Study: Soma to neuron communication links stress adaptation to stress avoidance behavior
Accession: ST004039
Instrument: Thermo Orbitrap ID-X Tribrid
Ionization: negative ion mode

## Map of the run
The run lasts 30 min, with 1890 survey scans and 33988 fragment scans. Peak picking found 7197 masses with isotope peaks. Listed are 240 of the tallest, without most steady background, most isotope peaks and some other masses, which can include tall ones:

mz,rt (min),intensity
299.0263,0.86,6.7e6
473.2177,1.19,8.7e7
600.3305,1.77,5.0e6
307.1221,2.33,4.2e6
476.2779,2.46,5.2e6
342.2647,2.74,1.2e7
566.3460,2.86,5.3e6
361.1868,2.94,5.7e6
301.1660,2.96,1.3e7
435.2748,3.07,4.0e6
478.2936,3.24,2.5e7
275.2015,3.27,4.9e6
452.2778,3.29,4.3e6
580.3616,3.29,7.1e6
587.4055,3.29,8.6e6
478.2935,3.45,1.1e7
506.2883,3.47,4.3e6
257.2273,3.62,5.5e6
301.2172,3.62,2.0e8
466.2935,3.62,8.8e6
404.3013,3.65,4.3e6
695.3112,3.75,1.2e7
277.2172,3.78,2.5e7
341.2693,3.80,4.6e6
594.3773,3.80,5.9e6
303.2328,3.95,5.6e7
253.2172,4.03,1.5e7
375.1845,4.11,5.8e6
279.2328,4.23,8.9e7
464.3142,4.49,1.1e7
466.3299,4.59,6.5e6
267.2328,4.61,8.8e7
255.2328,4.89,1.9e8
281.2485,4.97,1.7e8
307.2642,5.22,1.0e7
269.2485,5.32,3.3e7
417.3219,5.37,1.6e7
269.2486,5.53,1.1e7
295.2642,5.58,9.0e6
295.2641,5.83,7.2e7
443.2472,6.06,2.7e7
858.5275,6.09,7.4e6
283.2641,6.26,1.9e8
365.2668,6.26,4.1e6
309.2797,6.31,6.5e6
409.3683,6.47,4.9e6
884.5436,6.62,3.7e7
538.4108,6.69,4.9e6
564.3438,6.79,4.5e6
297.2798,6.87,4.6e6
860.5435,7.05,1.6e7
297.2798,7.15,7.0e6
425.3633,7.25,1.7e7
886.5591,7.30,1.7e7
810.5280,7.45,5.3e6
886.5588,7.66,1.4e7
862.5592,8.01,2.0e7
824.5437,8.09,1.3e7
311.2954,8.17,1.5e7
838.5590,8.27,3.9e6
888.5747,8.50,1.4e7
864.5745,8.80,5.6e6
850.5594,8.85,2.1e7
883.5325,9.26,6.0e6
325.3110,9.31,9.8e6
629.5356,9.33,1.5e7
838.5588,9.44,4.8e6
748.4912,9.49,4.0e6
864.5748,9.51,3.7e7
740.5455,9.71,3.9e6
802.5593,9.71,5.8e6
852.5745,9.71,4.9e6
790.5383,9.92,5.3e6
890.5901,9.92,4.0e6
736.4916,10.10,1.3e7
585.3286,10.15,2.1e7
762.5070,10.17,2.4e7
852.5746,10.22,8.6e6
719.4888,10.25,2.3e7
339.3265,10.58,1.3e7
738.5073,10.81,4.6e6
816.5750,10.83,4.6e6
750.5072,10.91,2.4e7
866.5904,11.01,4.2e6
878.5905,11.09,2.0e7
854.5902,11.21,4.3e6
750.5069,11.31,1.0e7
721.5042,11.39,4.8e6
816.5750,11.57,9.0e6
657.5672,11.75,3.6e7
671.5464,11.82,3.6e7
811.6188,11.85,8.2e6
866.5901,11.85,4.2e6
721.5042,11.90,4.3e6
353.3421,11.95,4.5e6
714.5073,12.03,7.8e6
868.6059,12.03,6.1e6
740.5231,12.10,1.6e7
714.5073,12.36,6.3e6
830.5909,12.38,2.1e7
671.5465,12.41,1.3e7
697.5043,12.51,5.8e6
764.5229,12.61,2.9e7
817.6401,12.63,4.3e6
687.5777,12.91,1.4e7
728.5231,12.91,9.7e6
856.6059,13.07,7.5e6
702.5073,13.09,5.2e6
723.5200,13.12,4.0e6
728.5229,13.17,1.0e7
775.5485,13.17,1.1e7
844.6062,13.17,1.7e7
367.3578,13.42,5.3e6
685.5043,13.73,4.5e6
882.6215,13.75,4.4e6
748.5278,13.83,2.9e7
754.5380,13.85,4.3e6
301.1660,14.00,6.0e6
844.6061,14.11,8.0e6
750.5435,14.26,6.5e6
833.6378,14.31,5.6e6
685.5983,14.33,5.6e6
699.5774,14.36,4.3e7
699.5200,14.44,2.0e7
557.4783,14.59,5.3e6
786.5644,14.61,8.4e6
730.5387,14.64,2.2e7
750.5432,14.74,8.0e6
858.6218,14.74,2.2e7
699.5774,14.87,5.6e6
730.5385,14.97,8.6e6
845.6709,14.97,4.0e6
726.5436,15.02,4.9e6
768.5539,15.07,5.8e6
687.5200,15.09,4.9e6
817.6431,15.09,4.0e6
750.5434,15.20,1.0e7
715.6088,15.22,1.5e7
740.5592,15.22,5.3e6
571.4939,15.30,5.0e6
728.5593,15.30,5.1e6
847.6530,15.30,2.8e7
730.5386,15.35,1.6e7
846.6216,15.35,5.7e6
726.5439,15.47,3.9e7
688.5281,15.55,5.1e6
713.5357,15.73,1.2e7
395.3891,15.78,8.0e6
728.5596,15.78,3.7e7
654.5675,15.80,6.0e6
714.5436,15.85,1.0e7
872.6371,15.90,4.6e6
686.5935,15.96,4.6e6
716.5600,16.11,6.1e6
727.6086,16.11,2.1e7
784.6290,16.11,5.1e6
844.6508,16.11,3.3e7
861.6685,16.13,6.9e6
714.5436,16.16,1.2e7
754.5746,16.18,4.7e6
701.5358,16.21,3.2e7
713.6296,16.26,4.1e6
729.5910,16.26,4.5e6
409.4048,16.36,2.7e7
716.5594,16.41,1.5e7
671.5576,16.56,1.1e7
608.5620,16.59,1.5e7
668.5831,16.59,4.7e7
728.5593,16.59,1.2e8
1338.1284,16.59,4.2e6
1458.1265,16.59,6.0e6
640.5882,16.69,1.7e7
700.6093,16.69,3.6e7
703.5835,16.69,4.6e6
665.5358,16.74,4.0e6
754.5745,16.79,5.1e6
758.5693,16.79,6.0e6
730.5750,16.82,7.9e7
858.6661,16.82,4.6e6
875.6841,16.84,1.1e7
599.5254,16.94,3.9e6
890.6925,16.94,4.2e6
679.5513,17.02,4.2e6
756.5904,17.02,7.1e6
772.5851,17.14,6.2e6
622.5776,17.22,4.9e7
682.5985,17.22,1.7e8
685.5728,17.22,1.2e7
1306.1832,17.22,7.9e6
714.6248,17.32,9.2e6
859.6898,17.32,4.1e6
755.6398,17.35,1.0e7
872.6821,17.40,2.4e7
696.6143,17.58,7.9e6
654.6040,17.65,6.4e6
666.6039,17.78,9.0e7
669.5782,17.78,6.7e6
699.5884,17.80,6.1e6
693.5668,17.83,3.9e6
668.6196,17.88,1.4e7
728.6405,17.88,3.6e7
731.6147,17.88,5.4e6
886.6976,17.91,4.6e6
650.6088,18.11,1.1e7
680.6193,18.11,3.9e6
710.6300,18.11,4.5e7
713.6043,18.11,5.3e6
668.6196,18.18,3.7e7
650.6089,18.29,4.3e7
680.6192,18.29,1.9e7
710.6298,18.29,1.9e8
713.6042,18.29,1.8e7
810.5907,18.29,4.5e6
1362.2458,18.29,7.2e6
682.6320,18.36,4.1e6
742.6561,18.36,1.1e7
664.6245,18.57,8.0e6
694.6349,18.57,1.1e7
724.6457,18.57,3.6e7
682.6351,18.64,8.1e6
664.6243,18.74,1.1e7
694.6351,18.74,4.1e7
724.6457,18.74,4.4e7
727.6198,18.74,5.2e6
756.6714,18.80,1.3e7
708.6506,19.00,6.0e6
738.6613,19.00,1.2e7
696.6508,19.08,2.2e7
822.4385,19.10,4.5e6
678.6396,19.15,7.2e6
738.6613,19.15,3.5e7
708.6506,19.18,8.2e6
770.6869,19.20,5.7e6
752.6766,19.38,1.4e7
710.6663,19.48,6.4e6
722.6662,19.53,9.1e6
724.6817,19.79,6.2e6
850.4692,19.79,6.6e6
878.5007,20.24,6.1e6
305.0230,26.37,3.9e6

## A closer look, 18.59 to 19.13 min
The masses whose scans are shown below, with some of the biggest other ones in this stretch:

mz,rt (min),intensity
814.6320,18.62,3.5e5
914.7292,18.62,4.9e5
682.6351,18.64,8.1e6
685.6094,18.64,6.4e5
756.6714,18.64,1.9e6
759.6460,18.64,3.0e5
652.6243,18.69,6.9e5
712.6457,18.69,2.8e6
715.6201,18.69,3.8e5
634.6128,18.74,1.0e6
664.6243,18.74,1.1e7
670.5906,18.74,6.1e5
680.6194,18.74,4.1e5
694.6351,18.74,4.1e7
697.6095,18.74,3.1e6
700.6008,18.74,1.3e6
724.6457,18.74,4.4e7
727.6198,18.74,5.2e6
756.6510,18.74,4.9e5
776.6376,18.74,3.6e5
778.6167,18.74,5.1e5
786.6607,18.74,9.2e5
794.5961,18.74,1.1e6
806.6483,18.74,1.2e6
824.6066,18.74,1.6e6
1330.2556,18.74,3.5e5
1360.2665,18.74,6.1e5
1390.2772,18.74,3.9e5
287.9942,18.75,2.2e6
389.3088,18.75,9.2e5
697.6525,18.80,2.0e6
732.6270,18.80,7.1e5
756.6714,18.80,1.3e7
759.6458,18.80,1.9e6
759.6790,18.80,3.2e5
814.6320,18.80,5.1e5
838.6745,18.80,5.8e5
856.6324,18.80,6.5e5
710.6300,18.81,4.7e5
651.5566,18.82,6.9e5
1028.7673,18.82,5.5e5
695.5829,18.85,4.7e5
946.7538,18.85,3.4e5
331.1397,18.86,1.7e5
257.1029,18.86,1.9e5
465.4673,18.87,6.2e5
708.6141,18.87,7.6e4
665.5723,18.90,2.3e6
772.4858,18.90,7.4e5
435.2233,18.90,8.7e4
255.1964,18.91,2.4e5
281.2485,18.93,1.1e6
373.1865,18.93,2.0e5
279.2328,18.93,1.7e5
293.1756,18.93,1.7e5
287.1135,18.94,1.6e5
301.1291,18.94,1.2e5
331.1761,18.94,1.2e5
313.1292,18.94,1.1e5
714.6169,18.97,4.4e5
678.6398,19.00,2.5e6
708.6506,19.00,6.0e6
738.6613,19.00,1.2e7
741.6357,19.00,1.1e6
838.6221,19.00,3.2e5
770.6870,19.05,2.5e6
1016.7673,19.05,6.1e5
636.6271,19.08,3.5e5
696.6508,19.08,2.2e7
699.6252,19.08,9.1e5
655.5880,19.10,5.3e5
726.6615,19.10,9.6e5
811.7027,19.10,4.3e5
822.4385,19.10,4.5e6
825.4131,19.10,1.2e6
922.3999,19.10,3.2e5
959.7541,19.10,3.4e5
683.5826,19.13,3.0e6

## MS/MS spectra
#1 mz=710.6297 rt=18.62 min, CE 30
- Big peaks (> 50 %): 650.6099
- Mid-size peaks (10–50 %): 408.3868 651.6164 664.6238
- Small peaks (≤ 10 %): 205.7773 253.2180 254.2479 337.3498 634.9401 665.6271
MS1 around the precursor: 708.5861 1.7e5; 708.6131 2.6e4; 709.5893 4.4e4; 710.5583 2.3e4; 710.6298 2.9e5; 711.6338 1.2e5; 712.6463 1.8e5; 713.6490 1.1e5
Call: Ion formula C43H84NO6-; adduct and structure open. Estimated probability 1.00.
Annotated peaks: 253.2180 C16H29O2-; 254.2479 C16H32NO-; 650.6099 C41H80NO4- loss of C2H4O2; 664.6238 C42H82NO4- loss of CH2O2

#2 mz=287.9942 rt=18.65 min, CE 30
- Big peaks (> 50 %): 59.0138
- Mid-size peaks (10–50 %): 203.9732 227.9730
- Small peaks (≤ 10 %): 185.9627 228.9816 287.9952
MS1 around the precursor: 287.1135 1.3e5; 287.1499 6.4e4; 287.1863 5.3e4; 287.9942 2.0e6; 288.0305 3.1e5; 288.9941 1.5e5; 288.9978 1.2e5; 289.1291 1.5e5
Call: Neutral losses: C2H4O2 to 227.9730. Tentative formulas, best first: C8H8N3O5P2-, score 0.65. If right, neutral C8H9N3O5P2, [M-H]-. Assuming C8H8N3O5P2-: peaks explained: 227.9730 C6H4N3O3P2-, 203.9732 C4H4N3O3P2-, 59.0138 C2H3O2-.

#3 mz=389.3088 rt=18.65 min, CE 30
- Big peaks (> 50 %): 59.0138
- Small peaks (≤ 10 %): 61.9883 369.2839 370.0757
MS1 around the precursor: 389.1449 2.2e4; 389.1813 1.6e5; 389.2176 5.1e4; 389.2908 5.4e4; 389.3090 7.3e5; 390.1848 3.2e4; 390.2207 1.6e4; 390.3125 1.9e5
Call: Tentative composition C22H45O3S-. This scan alone may not settle the call. Estimated probability 0.71.
Annotated peaks: 59.0138 C2H3O2-

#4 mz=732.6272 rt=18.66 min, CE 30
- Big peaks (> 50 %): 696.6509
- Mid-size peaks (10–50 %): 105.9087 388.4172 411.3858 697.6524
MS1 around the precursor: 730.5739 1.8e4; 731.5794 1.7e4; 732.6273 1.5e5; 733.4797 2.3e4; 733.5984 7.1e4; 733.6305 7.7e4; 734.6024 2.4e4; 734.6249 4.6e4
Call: Ion C43H87ClNO5-, likely [M+Cl]- of C43H87NO5; structure open. Estimated probability 0.92. Class: Sphingolipids.
Annotated peaks: 696.6509 C43H86NO5- loss of HCl

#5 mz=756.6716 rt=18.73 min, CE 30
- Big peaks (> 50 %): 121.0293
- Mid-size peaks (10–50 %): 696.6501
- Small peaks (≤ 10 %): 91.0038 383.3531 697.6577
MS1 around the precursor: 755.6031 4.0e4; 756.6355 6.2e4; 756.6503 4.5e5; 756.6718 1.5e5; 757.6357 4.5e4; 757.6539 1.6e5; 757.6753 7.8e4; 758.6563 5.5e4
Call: Ion formula C45H90NO7-; adduct and structure open. Estimated probability 0.98.
Annotated peaks: 121.0293 C7H5O2-; 696.6501 C43H86NO5- loss of C2H4O2

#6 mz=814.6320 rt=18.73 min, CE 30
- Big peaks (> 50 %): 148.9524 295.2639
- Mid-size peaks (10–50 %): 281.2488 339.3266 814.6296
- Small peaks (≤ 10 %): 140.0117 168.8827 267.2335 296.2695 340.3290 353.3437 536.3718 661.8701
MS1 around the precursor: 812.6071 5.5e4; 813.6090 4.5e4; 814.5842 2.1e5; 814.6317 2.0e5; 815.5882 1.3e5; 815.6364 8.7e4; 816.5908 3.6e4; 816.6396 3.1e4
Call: Ion C46H89NO8P-, likely [M-H]- of C46H90NO8P; structure open. Estimated probability 0.96.
Annotated peaks: 148.9524 C2NO5P-•; 267.2335 C17H31O2-; 281.2488 C18H33O2-; 295.2639 C19H35O2-; 339.3266 C22H43O2-; 814.6296 C46H89NO8P- precursor

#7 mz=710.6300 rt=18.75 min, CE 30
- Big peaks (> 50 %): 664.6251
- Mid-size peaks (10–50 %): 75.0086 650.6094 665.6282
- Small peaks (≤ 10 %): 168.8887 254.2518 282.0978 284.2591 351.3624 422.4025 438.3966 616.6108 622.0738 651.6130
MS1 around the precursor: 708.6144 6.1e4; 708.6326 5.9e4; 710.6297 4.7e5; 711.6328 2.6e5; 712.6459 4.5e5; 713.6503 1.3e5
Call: Ion formula C43H84NO6-; adduct and structure open. Estimated probability 1.00.
Annotated peaks: 75.0086 C2H3O3-; 351.3624 C24H47O-; 650.6094 C41H80NO4- loss of C2H4O2; 664.6251 C42H82NO4- loss of CH2O2

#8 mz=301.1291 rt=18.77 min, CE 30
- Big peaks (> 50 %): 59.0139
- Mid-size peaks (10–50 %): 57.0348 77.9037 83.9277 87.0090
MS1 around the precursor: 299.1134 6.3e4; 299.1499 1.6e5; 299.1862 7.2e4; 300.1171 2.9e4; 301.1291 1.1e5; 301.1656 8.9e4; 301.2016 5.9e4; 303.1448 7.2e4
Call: Ion formula C14H21O7-; adduct and structure open. Estimated probability 0.96.
Annotated peaks: 57.0348 C3H5O-; 59.0139 C2H3O2-; 87.0090 C3H3O3-

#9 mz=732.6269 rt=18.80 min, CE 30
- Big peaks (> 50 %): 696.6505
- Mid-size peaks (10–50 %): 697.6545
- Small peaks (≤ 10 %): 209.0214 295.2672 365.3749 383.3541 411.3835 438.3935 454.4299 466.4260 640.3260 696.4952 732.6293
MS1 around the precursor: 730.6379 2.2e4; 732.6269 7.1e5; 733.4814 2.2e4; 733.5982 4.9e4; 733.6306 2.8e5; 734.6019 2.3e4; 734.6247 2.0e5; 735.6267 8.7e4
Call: Comes out with scan 5, and together they fit one molecule, C43H87NO5, as [M+CH3COO]- there and [M+Cl]- here. That would make the ion C43H87ClNO5-.
Annotated peaks: 383.3541 C24H47O3-; 411.3835 C26H51O3-; 696.6505 C43H86NO5- loss of HCl; 732.6293 C43H87ClNO5- precursor

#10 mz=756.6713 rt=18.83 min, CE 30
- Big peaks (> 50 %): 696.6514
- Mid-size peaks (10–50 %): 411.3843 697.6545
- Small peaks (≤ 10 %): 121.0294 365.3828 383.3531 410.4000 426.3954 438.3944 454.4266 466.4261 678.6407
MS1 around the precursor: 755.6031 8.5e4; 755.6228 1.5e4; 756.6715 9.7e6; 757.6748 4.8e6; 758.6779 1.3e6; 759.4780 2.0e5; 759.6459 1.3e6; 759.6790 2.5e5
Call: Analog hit: Cer 44:1;O4 | [M+CH3COO]- | delta -12.0000 | -C. That gives C43H87NO5 ([M+CH3COO]-).
Annotated peaks: 411.3843 C26H51O3-; 454.4266 C28H56NO3-; 466.4261 C29H56NO3-; 678.6407 C43H84NO4- loss of C2H6O3; 696.6514 C43H86NO5- loss of C2H4O2

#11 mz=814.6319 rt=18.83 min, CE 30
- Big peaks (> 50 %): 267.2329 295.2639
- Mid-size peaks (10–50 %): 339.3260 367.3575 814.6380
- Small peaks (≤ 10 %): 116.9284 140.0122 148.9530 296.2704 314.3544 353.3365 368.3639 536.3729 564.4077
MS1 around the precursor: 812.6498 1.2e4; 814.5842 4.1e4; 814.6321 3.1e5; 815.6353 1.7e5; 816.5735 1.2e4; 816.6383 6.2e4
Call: PE 41:1, C46H90NO8P, [M-H]-; phosphatidylethanolamine by its class-specific fragments. Sum composition; the individual chains are not resolved.
Annotated peaks: 140.0122 C2H7NO4P-; 267.2329 C17H31O2-; 295.2639 C19H35O2-; 339.3260 C22H43O2-; 367.3575 C24H47O2-; 814.6380 C46H89NO8P- precursor

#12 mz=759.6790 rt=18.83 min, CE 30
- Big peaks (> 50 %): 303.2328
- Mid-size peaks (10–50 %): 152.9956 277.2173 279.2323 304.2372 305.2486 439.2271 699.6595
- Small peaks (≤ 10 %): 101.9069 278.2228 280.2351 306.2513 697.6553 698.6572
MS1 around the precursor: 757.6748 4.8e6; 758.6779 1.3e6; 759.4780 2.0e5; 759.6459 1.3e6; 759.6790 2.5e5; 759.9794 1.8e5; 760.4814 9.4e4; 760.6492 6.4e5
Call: Neutral losses: C2H4O2 to 699.6595. Tentative formulas, best first: C49H92O3P-, score 0.12. The spectrum may be mixed.

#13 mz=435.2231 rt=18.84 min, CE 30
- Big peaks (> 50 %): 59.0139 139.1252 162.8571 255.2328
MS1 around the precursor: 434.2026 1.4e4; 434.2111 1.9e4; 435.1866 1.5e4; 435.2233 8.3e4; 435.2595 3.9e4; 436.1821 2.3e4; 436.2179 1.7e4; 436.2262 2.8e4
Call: Ion formula C20H35O10-; adduct and structure open. This ion alone may not settle the call. Estimated probability 0.92.
Annotated peaks: 59.0139 C2H3O2-; 255.2328 C16H31O2- loss of C4H4O8

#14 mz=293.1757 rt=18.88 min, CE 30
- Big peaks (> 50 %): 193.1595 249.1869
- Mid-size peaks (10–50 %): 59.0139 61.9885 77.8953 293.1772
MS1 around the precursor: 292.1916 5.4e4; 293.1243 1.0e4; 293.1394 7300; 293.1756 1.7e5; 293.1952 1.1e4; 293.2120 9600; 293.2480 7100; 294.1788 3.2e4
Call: Ion formula C17H25O4-; adduct and structure open. Estimated probability 1.00.
Annotated peaks: 59.0139 C2H3O2-; 193.1595 C13H21O- loss of C4H4O3; 293.1772 C17H25O4- precursor

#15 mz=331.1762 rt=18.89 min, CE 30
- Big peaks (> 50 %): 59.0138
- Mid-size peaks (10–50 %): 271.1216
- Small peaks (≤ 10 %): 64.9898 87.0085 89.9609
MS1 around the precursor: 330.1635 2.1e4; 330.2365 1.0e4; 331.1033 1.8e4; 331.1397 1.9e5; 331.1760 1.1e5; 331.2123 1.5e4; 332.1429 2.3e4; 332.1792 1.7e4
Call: Ion formula C16H27O7-; adduct and structure open. Estimated probability 0.98.
Annotated peaks: 59.0138 C2H3O2-; 87.0085 C3H3O3-

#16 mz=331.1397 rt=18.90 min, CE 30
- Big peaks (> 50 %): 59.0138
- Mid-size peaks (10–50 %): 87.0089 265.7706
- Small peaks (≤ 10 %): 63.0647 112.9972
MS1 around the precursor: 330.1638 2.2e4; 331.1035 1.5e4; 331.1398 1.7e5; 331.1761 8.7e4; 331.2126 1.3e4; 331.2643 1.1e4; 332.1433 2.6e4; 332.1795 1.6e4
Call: Ion formula C15H23O8-; adduct and structure open. Estimated probability 0.95.
Annotated peaks: 59.0138 C2H3O2-; 87.0089 C3H3O3-

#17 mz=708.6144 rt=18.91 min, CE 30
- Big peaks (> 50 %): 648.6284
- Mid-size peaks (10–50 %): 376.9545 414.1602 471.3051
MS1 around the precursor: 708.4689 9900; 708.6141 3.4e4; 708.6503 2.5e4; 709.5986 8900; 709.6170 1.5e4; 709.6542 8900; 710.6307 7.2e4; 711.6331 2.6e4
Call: Tentative composition C43H82NO6-. This ion alone may not settle the call. Some main peaks are unassigned, so the spectrum may be mixed. The spectrum may be mixed.

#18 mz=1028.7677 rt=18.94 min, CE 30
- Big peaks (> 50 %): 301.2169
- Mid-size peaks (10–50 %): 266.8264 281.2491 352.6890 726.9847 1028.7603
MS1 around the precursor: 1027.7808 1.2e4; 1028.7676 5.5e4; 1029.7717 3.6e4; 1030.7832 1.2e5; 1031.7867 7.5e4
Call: Ion C61H107NO9P-, likely [M-H]- of C61H108NO9P; structure open. Estimated probability 0.72.
Annotated peaks: 281.2491 C18H33O2-; 301.2169 C20H29O2-; 1028.7603 C61H107NO9P- precursor
Candidates for C61H108NO9P [M-H]-, with the chance of each: CCC=CCC=CCC=CCC=CCC=CCCCC(=O)OC(COC(=O)CCCCC=CCCCCCCCCCCC)COP(=O)(O)OCCNC(=O)CCCCCCCCCCCCCCCCC 0.09; CCCCCC=CCC=CCC=CCC=CCCCC(=O)NCCOP(=O)(O)OCC(COC(=O)CCCCCCCC=CCCCCCCCC)OC(=O)CCCCCCCC=CCCCCCCCC 0.07; CCC=CCC=CCC=CCC=CCC=CCCCC(=O)OC(COC(=O)CCCCCCCC=CCCCCCCCC)COP(=O)(O)OCCNC(=O)CCCCCCCCCCCCCCCCC 0.07; CCC=CCC=CCC=CCC=CCC=CCCCC(=O)OC(COC(=O)CCCCCCCCCC=CCCCCCC)COP(=O)(O)OCCNC(=O)CCCCCCCCCCCCCCCCC 0.07; CCCCCC=CCC=CCC=CCC=CCCCC(=O)NCCOP(=O)(O)OCC(COC(=O)CCCCCCCCCC=CCCCCCC)OC(=O)CCCCC=CCCCCCCCCCCC 0.05; other 0.65

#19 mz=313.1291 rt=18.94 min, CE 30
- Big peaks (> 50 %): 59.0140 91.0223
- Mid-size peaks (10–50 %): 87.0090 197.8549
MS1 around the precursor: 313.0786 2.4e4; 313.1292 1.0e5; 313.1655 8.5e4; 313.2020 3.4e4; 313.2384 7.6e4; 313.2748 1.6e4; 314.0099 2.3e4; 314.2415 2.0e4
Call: Ion formula C15H21O7-; adduct and structure open. This ion alone may not settle the call. Estimated probability 0.96. The spectrum may be mixed.
Annotated peaks: 59.0140 C2H3O2-; 87.0090 C3H3O3-

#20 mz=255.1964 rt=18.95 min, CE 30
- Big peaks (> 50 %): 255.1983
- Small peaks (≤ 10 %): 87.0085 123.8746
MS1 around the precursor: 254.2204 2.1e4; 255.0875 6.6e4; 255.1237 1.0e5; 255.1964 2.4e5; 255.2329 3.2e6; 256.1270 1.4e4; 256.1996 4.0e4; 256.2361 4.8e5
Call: Tentative composition C15H27O3-. This scan alone may not settle the call. Estimated probability 0.83. The spectrum may be mixed.
Annotated peaks: 87.0085 C3H3O3- loss of C12H24; 255.1983 C15H27O3- precursor

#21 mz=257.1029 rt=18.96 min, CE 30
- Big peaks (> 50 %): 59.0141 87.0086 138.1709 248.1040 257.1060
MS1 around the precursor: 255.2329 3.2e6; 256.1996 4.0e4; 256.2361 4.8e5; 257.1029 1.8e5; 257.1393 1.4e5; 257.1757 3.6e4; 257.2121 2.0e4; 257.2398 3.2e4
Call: Tentative composition C12H17O6-. Estimated probability 0.87. The spectrum may be mixed.
Annotated peaks: 59.0141 C2H3O2- loss of C10H14O4; 87.0086 C3H3O3- loss of C9H14O3; 257.1060 C12H17O6- precursor

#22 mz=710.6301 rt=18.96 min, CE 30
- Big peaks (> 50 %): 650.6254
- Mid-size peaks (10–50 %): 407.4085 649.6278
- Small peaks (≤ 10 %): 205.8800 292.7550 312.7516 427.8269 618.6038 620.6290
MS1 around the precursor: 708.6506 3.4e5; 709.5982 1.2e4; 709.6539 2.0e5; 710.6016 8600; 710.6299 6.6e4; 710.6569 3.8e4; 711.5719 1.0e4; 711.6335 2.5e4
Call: Tentative composition C43H84NO6-. This scan alone may not settle the call.

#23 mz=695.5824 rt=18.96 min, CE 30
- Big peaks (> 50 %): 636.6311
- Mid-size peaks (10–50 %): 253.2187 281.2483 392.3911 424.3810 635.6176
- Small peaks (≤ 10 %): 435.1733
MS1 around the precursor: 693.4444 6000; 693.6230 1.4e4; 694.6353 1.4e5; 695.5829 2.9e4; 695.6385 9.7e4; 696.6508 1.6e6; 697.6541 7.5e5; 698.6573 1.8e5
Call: Reads as inorganic or metal-containing ion. Estimated probability 0.80. The spectrum may be mixed.

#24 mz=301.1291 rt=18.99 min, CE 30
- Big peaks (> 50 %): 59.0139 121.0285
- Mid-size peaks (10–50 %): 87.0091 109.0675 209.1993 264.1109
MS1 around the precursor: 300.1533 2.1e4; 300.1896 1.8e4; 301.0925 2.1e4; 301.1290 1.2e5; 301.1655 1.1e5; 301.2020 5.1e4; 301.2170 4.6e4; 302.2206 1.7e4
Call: Tentative composition C14H21O7-. This scan alone may not settle the call. Estimated probability 0.80. The spectrum may be mixed.
Annotated peaks: 59.0139 C2H3O2-; 87.0091 C3H3O3-; 121.0285 C7H5O2- loss of C7H16O5

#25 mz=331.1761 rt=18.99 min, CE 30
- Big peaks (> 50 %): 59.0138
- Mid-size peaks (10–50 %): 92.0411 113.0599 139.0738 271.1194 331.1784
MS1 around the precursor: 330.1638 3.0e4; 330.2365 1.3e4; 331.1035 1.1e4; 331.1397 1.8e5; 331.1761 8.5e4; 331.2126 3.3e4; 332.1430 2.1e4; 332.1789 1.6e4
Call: Tentative composition C16H27O7-. Estimated probability 0.66. The spectrum may be mixed.
Annotated peaks: 59.0138 C2H3O2-; 113.0599 C6H9O2-; 271.1194 C13H19O6- loss of C3H8O; 331.1784 C16H27O7- precursor

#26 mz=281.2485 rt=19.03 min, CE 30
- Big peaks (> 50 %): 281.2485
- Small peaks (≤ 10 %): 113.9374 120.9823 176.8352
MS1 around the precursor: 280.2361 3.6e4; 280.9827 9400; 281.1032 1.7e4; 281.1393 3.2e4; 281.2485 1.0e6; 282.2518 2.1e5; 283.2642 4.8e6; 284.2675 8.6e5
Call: Ion formula C18H33O2-; adduct and structure open. May be an in-source fragment.

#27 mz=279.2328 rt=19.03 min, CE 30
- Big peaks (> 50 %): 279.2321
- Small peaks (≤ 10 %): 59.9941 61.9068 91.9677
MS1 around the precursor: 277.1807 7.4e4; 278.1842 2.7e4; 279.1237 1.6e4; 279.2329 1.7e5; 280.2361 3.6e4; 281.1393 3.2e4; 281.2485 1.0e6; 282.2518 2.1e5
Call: Ion formula C18H31O2-; adduct and structure open. May be an in-source fragment.

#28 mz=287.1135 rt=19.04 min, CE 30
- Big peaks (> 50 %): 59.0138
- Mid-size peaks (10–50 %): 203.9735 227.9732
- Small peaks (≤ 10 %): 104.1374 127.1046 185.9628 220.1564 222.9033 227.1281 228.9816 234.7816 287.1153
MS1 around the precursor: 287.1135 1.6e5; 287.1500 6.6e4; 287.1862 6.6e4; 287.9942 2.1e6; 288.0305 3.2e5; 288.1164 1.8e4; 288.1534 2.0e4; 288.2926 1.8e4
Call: Tentative formulas, best first: C13H19O7-, score 0.30.

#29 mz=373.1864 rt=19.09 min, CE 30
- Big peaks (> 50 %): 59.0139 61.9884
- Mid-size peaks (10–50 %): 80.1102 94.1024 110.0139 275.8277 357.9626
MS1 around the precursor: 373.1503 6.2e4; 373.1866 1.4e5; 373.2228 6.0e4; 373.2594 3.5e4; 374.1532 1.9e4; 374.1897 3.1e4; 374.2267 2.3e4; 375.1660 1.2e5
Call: Ion formula C18H29O8-; adduct and structure open. This scan alone may not settle the call. Some main peaks are unassigned, so the spectrum may be mixed. The spectrum may be mixed.

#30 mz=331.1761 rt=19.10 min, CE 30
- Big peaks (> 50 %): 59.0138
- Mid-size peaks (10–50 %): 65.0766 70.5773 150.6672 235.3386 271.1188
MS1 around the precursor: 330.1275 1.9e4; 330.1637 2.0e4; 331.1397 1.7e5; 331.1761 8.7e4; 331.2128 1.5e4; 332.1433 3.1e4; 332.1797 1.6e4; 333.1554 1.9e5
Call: Ion formula C16H27O7-; adduct and structure open. Estimated probability 0.94. The spectrum may be mixed.
Annotated peaks: 59.0138 C2H3O2-; 271.1188 C13H19O6- loss of C3H8O

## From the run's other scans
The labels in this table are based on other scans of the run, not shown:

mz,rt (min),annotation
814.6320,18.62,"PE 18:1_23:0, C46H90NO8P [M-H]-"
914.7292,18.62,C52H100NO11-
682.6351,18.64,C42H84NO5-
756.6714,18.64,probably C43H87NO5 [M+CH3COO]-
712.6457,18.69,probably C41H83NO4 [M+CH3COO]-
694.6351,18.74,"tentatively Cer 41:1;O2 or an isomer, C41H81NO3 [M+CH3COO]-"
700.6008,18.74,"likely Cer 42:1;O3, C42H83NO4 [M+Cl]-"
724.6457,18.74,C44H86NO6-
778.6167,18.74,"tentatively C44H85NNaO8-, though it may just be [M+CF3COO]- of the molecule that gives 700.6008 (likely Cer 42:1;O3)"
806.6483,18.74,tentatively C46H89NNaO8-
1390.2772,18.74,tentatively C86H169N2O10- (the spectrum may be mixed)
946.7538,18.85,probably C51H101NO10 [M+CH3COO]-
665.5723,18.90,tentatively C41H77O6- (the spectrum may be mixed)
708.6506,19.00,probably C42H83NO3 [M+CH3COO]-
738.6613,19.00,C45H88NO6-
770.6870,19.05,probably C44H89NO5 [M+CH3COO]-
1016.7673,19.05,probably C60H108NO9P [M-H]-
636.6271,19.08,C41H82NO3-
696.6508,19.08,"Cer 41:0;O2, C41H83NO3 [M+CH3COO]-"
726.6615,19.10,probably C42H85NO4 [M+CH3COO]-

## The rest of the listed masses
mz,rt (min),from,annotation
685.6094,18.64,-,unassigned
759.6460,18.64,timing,probably [M+NO3]- of the molecule that gives 756.6714 (C43H87NO5)
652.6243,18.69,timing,probably [M-H]- of the molecule that gives 712.6457 (C41H83NO4)
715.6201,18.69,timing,probably [M+NO3]- of the molecule that gives 712.6457 (C41H83NO4)
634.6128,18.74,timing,probably [M-H]- of the molecule that gives 694.6351 (tentatively Cer 41:1;O2 or an isomer)
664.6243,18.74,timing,probably [M-H]- of the molecule that gives 700.6008 (likely Cer 42:1;O3)
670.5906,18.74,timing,probably [M+Cl]- of the molecule that gives 694.6351 (tentatively Cer 41:1;O2 or an isomer)
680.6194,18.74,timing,probably [M+HCOO]- of the molecule that gives 694.6351 (tentatively Cer 41:1;O2 or an isomer)
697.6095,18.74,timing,probably [M+NO3]- of the molecule that gives 694.6351 (tentatively Cer 41:1;O2 or an isomer)
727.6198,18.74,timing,probably [M+NO3]- of the molecule that gives 700.6008 (likely Cer 42:1;O3)
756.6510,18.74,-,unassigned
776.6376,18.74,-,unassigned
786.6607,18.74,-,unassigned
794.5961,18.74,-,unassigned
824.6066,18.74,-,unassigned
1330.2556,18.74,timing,probably [2M-H]- of the molecule that gives 700.6008 (likely Cer 42:1;O3)
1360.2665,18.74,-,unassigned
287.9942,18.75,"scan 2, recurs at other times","unassigned (perhaps background, or a peak's tail)"
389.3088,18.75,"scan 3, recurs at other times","tentatively C22H45O3S- (perhaps background, or a peak's tail)"
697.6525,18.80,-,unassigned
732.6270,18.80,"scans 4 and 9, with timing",probably [M+Cl]- of the molecule that gives 756.6714 (C43H87NO5)
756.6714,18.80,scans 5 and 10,probably C43H87NO5 [M+CH3COO]-
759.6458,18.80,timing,probably [M+NO3]- of the molecule that gives 756.6714 (C43H87NO5)
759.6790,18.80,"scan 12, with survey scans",probably an isotope peak of 756.6714
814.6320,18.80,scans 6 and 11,"PE 41:1, C46H90NO8P [M-H]-"
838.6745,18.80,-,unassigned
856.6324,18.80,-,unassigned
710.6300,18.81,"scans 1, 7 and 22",C43H84NO6-
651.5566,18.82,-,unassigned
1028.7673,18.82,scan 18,probably C61H108NO9P [M-H]-
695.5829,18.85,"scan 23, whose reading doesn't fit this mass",unassigned
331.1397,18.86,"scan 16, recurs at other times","C15H23O8- (perhaps background, or a peak's tail)"
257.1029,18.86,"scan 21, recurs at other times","tentatively C12H17O6- (the spectrum may be mixed) (perhaps background, or a peak's tail)"
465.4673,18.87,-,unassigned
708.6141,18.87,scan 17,tentatively C43H82NO6- (the spectrum may be mixed)
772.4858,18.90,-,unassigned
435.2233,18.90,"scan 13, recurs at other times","probably C20H35O10- (perhaps background, or a peak's tail)"
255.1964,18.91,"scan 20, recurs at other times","tentatively C15H27O3- (the spectrum may be mixed) (perhaps background, or a peak's tail)"
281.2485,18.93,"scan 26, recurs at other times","probably C18H33O2- (perhaps background, or a peak's tail)"
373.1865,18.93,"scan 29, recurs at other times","probably C18H29O8- (the spectrum may be mixed) (perhaps background, or a peak's tail)"
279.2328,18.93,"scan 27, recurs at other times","probably C18H31O2- (perhaps background, or a peak's tail)"
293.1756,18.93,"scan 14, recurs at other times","C17H25O4- (perhaps background, or a peak's tail)"
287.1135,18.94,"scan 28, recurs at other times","unassigned (perhaps background, or a peak's tail)"
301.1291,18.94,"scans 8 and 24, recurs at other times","C14H21O7- (perhaps background, or a peak's tail)"
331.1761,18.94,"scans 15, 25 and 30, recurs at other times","C16H27O7- (perhaps background, or a peak's tail)"
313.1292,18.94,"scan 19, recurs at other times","probably C15H21O7- (the spectrum may be mixed) (perhaps background, or a peak's tail)"
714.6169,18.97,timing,probably [M+Cl]- of the molecule that gives 738.6613 (C43H85NO4)
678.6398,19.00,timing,probably [M-H]- of the molecule that gives 738.6613 (C43H85NO4)
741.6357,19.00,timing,probably [M+NO3]- of the molecule that gives 738.6613 (C43H85NO4)
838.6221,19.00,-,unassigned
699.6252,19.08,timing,probably [M+NO3]- of the molecule that gives 696.6508 (Cer 41:0;O2)
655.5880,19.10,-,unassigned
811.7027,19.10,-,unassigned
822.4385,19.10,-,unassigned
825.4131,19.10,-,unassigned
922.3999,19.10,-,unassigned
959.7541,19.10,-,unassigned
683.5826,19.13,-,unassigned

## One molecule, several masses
- At 18.64 min, 2 masses probably come from one molecule, C43H87NO5: 756.6714 [M+CH3COO]- and 759.6460 [M+NO3]-.
- At 18.69 min, 3 masses probably come from one molecule, C41H83NO4: 712.6457 [M+CH3COO]-, 652.6243 [M-H]- and 715.6201 [M+NO3]-.
- At 18.74 min, 4 masses probably come from one molecule, likely Cer 42:1;O3 (C42H83NO4): 700.6008 [M+Cl]-, 664.6243 [M-H]-, 727.6198 [M+NO3]- and 1330.2556 [2M-H]-.
- At 18.74 min, 5 masses probably come from one molecule, tentatively Cer 41:1;O2 or an isomer (C41H81NO3): 694.6351 [M+CH3COO]-, 634.6128 [M-H]-, 680.6194 [M+HCOO]-, 670.5906 [M+Cl]- and 697.6095 [M+NO3]-.
- At 18.80 min, 3 masses probably come from one molecule, C43H87NO5: 756.6714 [M+CH3COO]-, 732.6270 [M+Cl]- and 759.6458 [M+NO3]-.
- At 19.00 min, 4 masses probably come from one molecule, C43H85NO4: 738.6613 [M+CH3COO]-, 678.6398 [M-H]-, 714.6169 [M+Cl]- and 741.6357 [M+NO3]-.
- At 19.08 min, 2 masses probably come from one molecule, Cer 41:0;O2 (C41H83NO3): 696.6508 [M+CH3COO]- and 699.6252 [M+NO3]-.